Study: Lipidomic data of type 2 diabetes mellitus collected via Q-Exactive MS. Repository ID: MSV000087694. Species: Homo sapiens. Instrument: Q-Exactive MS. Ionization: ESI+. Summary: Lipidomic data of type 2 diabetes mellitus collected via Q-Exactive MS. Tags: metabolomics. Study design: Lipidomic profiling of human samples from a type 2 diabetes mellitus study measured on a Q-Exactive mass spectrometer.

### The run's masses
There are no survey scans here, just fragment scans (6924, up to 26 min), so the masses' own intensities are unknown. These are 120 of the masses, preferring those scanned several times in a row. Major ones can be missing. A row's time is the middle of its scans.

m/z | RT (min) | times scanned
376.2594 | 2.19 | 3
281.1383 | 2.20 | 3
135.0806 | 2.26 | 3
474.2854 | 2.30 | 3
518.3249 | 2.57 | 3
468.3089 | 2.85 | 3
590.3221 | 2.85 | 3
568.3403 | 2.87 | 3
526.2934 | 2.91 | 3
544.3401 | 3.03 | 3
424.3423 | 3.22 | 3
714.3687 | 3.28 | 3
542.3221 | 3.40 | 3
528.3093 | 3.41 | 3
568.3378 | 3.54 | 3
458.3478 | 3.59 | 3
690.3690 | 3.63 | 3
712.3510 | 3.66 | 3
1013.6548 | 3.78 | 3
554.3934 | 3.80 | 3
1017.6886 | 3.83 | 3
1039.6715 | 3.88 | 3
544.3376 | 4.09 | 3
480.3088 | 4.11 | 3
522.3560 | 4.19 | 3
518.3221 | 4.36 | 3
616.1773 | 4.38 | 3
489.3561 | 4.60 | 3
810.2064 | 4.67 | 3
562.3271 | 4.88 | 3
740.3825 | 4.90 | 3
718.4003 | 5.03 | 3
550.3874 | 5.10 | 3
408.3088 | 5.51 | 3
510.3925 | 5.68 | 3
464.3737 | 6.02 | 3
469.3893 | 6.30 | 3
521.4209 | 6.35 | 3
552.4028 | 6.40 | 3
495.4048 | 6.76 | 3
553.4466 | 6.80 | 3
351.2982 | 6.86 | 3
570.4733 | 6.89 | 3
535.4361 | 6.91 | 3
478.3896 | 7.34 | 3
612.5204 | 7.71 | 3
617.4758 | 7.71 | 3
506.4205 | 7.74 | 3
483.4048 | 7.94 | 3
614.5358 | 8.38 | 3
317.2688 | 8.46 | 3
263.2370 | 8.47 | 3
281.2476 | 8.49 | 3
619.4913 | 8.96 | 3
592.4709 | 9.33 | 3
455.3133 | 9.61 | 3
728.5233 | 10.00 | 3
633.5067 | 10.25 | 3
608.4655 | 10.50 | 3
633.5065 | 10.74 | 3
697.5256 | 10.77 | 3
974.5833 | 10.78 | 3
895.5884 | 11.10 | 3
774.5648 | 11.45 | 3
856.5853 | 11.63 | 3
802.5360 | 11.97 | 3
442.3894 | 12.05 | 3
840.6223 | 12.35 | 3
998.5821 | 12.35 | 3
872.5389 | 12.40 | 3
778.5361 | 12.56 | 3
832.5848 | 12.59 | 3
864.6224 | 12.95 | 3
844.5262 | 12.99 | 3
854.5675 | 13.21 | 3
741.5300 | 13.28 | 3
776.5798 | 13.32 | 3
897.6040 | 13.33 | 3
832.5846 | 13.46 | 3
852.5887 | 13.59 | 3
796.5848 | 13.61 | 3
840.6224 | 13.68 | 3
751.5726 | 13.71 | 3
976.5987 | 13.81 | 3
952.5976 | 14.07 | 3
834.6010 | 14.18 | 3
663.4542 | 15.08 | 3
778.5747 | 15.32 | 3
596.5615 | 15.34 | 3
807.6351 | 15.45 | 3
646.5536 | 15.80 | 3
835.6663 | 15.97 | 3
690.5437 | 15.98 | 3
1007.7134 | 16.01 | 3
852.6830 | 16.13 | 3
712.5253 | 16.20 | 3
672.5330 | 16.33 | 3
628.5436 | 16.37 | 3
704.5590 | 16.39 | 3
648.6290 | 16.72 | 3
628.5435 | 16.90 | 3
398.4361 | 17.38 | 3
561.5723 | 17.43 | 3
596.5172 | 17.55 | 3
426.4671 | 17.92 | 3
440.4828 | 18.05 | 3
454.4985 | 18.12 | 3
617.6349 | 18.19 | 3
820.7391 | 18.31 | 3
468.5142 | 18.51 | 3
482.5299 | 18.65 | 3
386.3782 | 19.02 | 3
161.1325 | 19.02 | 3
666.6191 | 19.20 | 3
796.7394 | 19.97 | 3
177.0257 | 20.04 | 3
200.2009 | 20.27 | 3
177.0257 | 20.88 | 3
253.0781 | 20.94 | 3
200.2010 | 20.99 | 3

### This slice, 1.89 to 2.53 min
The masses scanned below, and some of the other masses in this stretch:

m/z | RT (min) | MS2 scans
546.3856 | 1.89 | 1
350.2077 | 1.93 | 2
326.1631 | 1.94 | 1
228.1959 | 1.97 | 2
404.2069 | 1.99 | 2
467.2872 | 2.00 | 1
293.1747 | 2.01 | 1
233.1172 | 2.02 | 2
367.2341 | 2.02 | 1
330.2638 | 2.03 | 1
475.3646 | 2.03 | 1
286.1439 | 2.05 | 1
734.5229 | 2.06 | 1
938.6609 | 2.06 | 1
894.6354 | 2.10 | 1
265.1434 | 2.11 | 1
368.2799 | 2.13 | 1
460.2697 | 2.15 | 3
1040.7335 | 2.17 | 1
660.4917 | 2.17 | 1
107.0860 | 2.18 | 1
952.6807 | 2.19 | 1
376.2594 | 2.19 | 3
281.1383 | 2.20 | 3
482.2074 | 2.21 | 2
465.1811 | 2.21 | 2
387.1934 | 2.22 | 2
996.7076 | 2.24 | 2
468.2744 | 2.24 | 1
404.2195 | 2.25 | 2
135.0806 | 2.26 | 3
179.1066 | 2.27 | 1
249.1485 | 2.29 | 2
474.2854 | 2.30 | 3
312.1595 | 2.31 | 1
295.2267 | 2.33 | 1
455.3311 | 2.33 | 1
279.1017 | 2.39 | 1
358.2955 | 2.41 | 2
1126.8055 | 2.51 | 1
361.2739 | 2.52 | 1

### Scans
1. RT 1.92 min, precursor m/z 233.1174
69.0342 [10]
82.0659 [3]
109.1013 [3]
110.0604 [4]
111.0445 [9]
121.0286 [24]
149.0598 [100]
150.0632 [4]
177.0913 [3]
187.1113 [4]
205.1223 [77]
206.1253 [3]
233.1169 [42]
Composition C14H17O3+; not identified further. Class: Organooxygen compounds.
Fragment ions:
- m/z 69.0342 C4H5O+
- m/z 111.0445 C6H7O2+
- m/z 121.0286 C7H5O2+
- m/z 149.0598 C9H9O2+
- m/z 205.1223 C13H17O2+
- m/z 233.1169 C14H17O3+ precursor

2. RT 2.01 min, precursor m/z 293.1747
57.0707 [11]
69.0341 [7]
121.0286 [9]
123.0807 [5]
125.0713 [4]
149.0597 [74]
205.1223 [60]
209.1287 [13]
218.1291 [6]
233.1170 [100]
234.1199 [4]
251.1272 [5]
C17H25O4+; most likely C17H24O4 as [M+H]+. No structure assigned.
Fragment ions:
- m/z 57.0707 C4H9+
- m/z 69.0341 C4H5O+
- m/z 121.0286 C7H5O2+
- m/z 123.0807 C8H11O+
- m/z 149.0597 C9H9O2+
- m/z 205.1223 C13H17O2+

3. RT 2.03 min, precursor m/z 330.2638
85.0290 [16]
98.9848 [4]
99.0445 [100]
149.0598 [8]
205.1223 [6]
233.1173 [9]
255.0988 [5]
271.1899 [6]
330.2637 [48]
Composition C18H36NO4+; not identified further. Class: Fatty Acyls.
Fragment ions:
- m/z 85.0290 C4H5O2+
- m/z 99.0445 C5H7O2+
- m/z 149.0598 C9H9O2+
- m/z 330.2637 C18H36NO4+ precursor

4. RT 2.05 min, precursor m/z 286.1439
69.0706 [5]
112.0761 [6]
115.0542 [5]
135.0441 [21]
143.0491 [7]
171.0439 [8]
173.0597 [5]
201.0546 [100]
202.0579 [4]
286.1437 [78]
[M+H]+, C17H19NO3, O=C(C=CC=Cc1ccc2c(c1)OCO2)N1CCCCC1, Piperine [level 2]. Compound class: Alkaloids and derivatives.
Fragment ions:
- m/z 69.0706 C5H9+
- m/z 112.0761 C6H10NO+ (*C(=O)N1CCCCC1)
- m/z 115.0542 C9H7+
- m/z 135.0441 C8H7O2+
- m/z 143.0491 C10H7O+
- m/z 171.0439 C11H7O2+
- m/z 173.0597 C11H9O2+ (*C=CC=Cc1ccc2c(c1)OCO2)
- m/z 201.0546 C12H9O3+ (*C(=O)C=CC=Cc1ccc2c(c1)OCO2)
- m/z 286.1437 C17H20NO3+ precursor

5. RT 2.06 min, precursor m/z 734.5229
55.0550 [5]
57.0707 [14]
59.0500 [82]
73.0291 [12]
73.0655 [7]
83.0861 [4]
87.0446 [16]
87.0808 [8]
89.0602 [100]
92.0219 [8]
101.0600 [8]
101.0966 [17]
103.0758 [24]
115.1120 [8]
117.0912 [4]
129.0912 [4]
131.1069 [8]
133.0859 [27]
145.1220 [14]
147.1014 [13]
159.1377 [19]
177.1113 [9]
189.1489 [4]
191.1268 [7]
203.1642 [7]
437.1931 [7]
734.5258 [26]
C35H76NO14+; most likely C35H72O14 as [M+NH4]+. No structure assigned. Class: Organooxygen compounds.
Fragment ions:
- m/z 55.0550 C4H7+
- m/z 57.0707 C4H9+
- m/z 59.0500 C3H7O+
- m/z 73.0291 C3H5O2+
- m/z 73.0655 C4H9O+
- m/z 87.0446 C4H7O2+
- m/z 87.0808 C5H11O+
- m/z 89.0602 C4H9O2+
- m/z 101.0600 C5H9O2+
- m/z 101.0966 C6H13O+
- m/z 103.0758 C5H11O2+
- m/z 115.1120 C7H15O+
- m/z 117.0912 C6H13O2+
- m/z 129.0912 C7H13O2+
- m/z 131.1069 C7H15O2+
- m/z 133.0859 C6H13O3+
- m/z 145.1220 C8H17O2+
- m/z 147.1014 C7H15O3+
- m/z 159.1377 C9H19O2+
- m/z 189.1489 C10H21O3+
- m/z 203.1642 C11H23O3+
- m/z 734.5258 C35H76NO14+ precursor

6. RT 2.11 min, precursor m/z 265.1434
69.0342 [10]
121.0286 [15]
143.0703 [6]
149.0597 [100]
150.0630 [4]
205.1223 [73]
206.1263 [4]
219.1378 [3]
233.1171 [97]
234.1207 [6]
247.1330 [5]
C15H21O4+; most likely C15H20O4 as [M+H]+. No structure assigned. Class: Organooxygen compounds.
Ranked candidates for C15H20O4 [M+H]+:
- methyl 6-(4-ethoxyphenyl)-6-oxohexanoate, CCOc1ccc(C(=O)CCCCC(=O)OC)cc1 44%
- not listed 56%
Fragment ions:
- m/z 69.0342 C4H5O+
- m/z 121.0286 C7H5O2+
- m/z 143.0703 C7H11O3+
- m/z 149.0597 C9H9O2+
- m/z 205.1223 C13H17O2+
- m/z 247.1330 C15H19O3+

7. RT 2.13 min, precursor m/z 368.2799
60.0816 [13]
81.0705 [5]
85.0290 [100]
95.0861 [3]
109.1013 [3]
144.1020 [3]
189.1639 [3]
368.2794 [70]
Composition C21H38NO4+; not identified further. Class: Fatty Acyls.
Fragment ions:
- m/z 60.0816 C3H10N+
- m/z 81.0705 C6H9+
- m/z 85.0290 C4H5O2+
- m/z 368.2794 C21H38NO4+ precursor

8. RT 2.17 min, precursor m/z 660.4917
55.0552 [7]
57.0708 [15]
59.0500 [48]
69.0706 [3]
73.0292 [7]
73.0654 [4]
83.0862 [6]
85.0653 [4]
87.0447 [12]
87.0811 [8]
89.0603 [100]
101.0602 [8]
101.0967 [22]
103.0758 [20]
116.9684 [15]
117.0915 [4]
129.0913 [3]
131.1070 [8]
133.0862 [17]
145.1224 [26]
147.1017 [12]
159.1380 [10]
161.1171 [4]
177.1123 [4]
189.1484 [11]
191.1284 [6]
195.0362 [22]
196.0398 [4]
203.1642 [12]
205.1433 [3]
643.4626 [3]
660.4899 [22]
[M+NH4]+ of C32H66O12; a weak lead is CCCCCCCCOCCCCOCCOCCOCCOCCOCCOCCOCCOCCOCCOCCO or something close to it. Class: Organooxygen compounds.
Fragment ions:
- m/z 55.0552 C4H7+
- m/z 57.0708 C4H9+
- m/z 59.0500 C3H7O+
- m/z 73.0292 C3H5O2+
- m/z 73.0654 C4H9O+
- m/z 83.0862 C6H11+
- m/z 85.0653 C5H9O+
- m/z 87.0447 C4H7O2+
- m/z 87.0811 C5H11O+
- m/z 89.0603 C4H9O2+
- m/z 101.0602 C5H9O2+
- m/z 101.0967 C6H13O+
- m/z 103.0758 C5H11O2+
- m/z 117.0915 C6H13O2+
- m/z 131.1070 C7H15O2+
- m/z 133.0862 C6H13O3+
- m/z 145.1224 C8H17O2+
- m/z 147.1017 C7H15O3+
- m/z 159.1380 C9H19O2+
- m/z 161.1171 C8H17O3+
- m/z 189.1484 C10H21O3+
- m/z 191.1284 C9H19O4+
- m/z 203.1642 C11H23O3+
- m/z 660.4899 C32H70NO12+ precursor

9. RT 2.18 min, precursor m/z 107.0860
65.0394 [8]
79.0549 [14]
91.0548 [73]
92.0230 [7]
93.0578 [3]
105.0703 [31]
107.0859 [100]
Composition C8H11+; not identified further.
Ranked candidates for C8H12O [M+H-H2O]+:
- 2,5-dimethylcyclohexa-2,4-dien-1-ol, CC1=CC=C(C)C(O)C1 7%
- 1,5-dimethylcyclohexa-2,4-dien-1-ol, CC1=CC=CC(C)(O)C1 6%
- 1,4-dimethylcyclohexa-2,4-dien-1-ol, CC1=CCC(C)(O)C=C1 5%
- not listed 82%
Fragment ions:
- m/z 65.0394 C5H5+
- m/z 79.0549 C6H7+
- m/z 91.0548 C7H7+
- m/z 107.0859 C8H11+ precursor

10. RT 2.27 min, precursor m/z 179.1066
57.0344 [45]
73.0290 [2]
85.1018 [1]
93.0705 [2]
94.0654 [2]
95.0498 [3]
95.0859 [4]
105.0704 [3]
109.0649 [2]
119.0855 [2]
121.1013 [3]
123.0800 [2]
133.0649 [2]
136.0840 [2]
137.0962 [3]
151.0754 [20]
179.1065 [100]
C11H15O2+; most likely C11H14O2 as [M+H]+. No structure assigned.
Ranked candidates for C11H14O2 [M+H]+:
- 1-(4-ethoxyphenyl)propan-1-one, CCOc1ccc(C(=O)CC)cc1 6%
- 5-phenylvaleric acid, O=C(O)CCCCc1ccccc1 4%
- not listed 90%
Fragment ions:
- m/z 57.0344 C3H5O+
- m/z 73.0290 C3H5O2+
- m/z 93.0705 C7H9+
- m/z 95.0498 C6H7O+
- m/z 95.0859 C7H11+
- m/z 105.0704 C8H9+
- m/z 109.0649 C7H9O+
- m/z 119.0855 C9H11+
- m/z 121.1013 C9H13+
- m/z 123.0800 C8H11O+
- m/z 133.0649 C9H9O+
- m/z 137.0962 C9H13O+
- m/z 151.0754 C9H11O2+
- m/z 179.1065 C11H15O2+ precursor

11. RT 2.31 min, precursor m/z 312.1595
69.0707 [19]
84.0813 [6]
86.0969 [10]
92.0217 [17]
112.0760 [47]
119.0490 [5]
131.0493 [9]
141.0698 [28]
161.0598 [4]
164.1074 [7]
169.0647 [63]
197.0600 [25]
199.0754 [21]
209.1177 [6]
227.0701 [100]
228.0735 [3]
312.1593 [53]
Composition C19H22NO3+; not identified further. Class: Benzodioxoles.
Fragment ions:
- m/z 69.0707 C5H9+
- m/z 84.0813 C5H10N+
- m/z 86.0969 C5H12N+
- m/z 112.0760 C6H10NO+
- m/z 119.0490 C8H7O+
- m/z 131.0493 C9H7O+
- m/z 141.0698 C11H9+
- m/z 164.1074 C10H14NO+
- m/z 169.0647 C12H9O+
- m/z 197.0600 C13H9O2+
- m/z 199.0754 C13H11O2+
- m/z 209.1177 C12H17O3+
- m/z 312.1593 C19H22NO3+ precursor

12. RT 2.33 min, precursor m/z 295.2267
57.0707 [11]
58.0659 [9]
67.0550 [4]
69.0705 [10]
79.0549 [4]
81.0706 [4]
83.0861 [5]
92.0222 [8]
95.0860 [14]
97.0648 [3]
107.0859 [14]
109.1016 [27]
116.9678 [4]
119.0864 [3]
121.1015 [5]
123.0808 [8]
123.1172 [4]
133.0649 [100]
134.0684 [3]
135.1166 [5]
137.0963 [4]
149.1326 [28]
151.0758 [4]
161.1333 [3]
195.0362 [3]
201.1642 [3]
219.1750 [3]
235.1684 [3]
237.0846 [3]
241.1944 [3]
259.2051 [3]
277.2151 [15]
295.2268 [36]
Composition C18H31O3+; not identified further.
Fragment ions:
- m/z 57.0707 C4H9+
- m/z 67.0550 C5H7+
- m/z 69.0705 C5H9+
- m/z 83.0861 C6H11+
- m/z 95.0860 C7H11+
- m/z 107.0859 C8H11+
- m/z 109.1016 C8H13+
- m/z 121.1015 C9H13+
- m/z 123.0808 C8H11O+
- m/z 133.0649 C9H9O+
- m/z 135.1166 C10H15+
- m/z 149.1326 C11H17+
- m/z 295.2268 C18H31O3+ precursor

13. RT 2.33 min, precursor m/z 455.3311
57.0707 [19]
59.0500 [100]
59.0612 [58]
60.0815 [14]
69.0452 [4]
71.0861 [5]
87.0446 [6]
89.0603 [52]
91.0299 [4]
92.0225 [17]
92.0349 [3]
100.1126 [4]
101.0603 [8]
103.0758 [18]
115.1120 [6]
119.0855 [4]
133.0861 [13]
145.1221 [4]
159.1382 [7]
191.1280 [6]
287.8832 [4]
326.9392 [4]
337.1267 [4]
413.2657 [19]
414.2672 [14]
Low-mass fragments fit 159.1382 C9H19O2+, 133.0861 C6H13O3+, 115.1120 C7H15O+, 103.0758 C5H11O2+, 101.0603 C5H9O2+, 89.0603 C4H9O2+, 87.0446 C4H7O2+. Often a marker: 89.0603 (polyethylene glycol unit); isomers are possible.

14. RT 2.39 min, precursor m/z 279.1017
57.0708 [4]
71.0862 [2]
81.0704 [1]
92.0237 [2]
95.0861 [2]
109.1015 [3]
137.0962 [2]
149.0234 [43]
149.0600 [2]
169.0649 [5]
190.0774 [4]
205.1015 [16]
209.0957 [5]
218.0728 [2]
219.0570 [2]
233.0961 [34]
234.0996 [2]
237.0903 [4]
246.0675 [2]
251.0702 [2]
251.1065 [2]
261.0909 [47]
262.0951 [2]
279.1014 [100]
C18H15O3+; most likely C18H14O3 as [M+H]+. No structure assigned.
Ranked candidates for C18H14O3 [M+H]+:
- Dihydrotanshinone i, Cc1cccc2c3c(ccc12)C1=C(C(=O)C3=O)C(C)CO1 13%
- not listed 87%
Fragment ions:
- m/z 149.0234 C8H5O3+
- m/z 169.0649 C12H9O+
- m/z 205.1015 C16H13+
- m/z 233.0961 C17H13O+
- m/z 279.1014 C18H15O3+ precursor

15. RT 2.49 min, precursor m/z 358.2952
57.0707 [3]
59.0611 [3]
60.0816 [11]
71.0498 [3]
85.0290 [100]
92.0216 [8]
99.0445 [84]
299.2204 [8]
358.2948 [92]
Composition C20H40NO4+; not identified further. Class: Fatty Acyls.
Fragment ions:
- m/z 60.0816 C3H10N+
- m/z 85.0290 C4H5O2+
- m/z 99.0445 C5H7O2+
- m/z 358.2948 C20H40NO4+ precursor

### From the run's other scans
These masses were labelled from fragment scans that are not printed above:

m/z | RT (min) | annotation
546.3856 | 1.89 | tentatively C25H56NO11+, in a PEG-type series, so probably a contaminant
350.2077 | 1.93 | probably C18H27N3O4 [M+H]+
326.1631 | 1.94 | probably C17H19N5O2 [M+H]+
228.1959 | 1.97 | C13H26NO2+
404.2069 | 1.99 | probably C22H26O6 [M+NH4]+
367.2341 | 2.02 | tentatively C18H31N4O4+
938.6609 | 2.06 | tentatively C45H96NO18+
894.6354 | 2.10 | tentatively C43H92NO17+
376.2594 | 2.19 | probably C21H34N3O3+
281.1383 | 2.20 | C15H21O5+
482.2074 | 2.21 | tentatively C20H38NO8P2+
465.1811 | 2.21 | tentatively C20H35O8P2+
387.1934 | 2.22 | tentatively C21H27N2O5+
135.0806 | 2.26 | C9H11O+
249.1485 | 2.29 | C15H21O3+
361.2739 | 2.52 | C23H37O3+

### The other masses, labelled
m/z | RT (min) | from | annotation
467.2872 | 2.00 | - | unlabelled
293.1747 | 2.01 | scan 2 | probably C17H24O4 [M+H]+
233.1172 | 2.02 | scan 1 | C14H17O3+
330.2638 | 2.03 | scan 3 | C18H36NO4+
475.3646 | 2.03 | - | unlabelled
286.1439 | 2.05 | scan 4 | putatively Piperine, C17H19NO3 [M+H]+
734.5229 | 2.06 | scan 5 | probably C35H72O14 [M+NH4]+
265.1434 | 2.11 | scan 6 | probably C15H20O4 [M+H]+
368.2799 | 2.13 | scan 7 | C21H38NO4+
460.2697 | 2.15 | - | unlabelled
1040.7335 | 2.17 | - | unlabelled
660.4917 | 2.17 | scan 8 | tentatively CCCCCCCCOCCCCOCCOCCOCCOCCOCCOCCOCCOCCOCCOCCO or an isomer, C32H66O12 [M+NH4]+, usually a lab contaminant
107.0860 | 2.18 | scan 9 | C8H11+
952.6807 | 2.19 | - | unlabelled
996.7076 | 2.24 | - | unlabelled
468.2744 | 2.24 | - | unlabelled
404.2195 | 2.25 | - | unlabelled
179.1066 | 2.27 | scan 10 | probably C11H14O2 [M+H]+
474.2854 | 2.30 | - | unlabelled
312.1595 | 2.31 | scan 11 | C19H22NO3+
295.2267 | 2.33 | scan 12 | C18H31O3+
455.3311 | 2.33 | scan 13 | unlabelled
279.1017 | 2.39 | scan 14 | probably C18H14O3 [M+H]+
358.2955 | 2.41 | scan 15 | C20H40NO4+
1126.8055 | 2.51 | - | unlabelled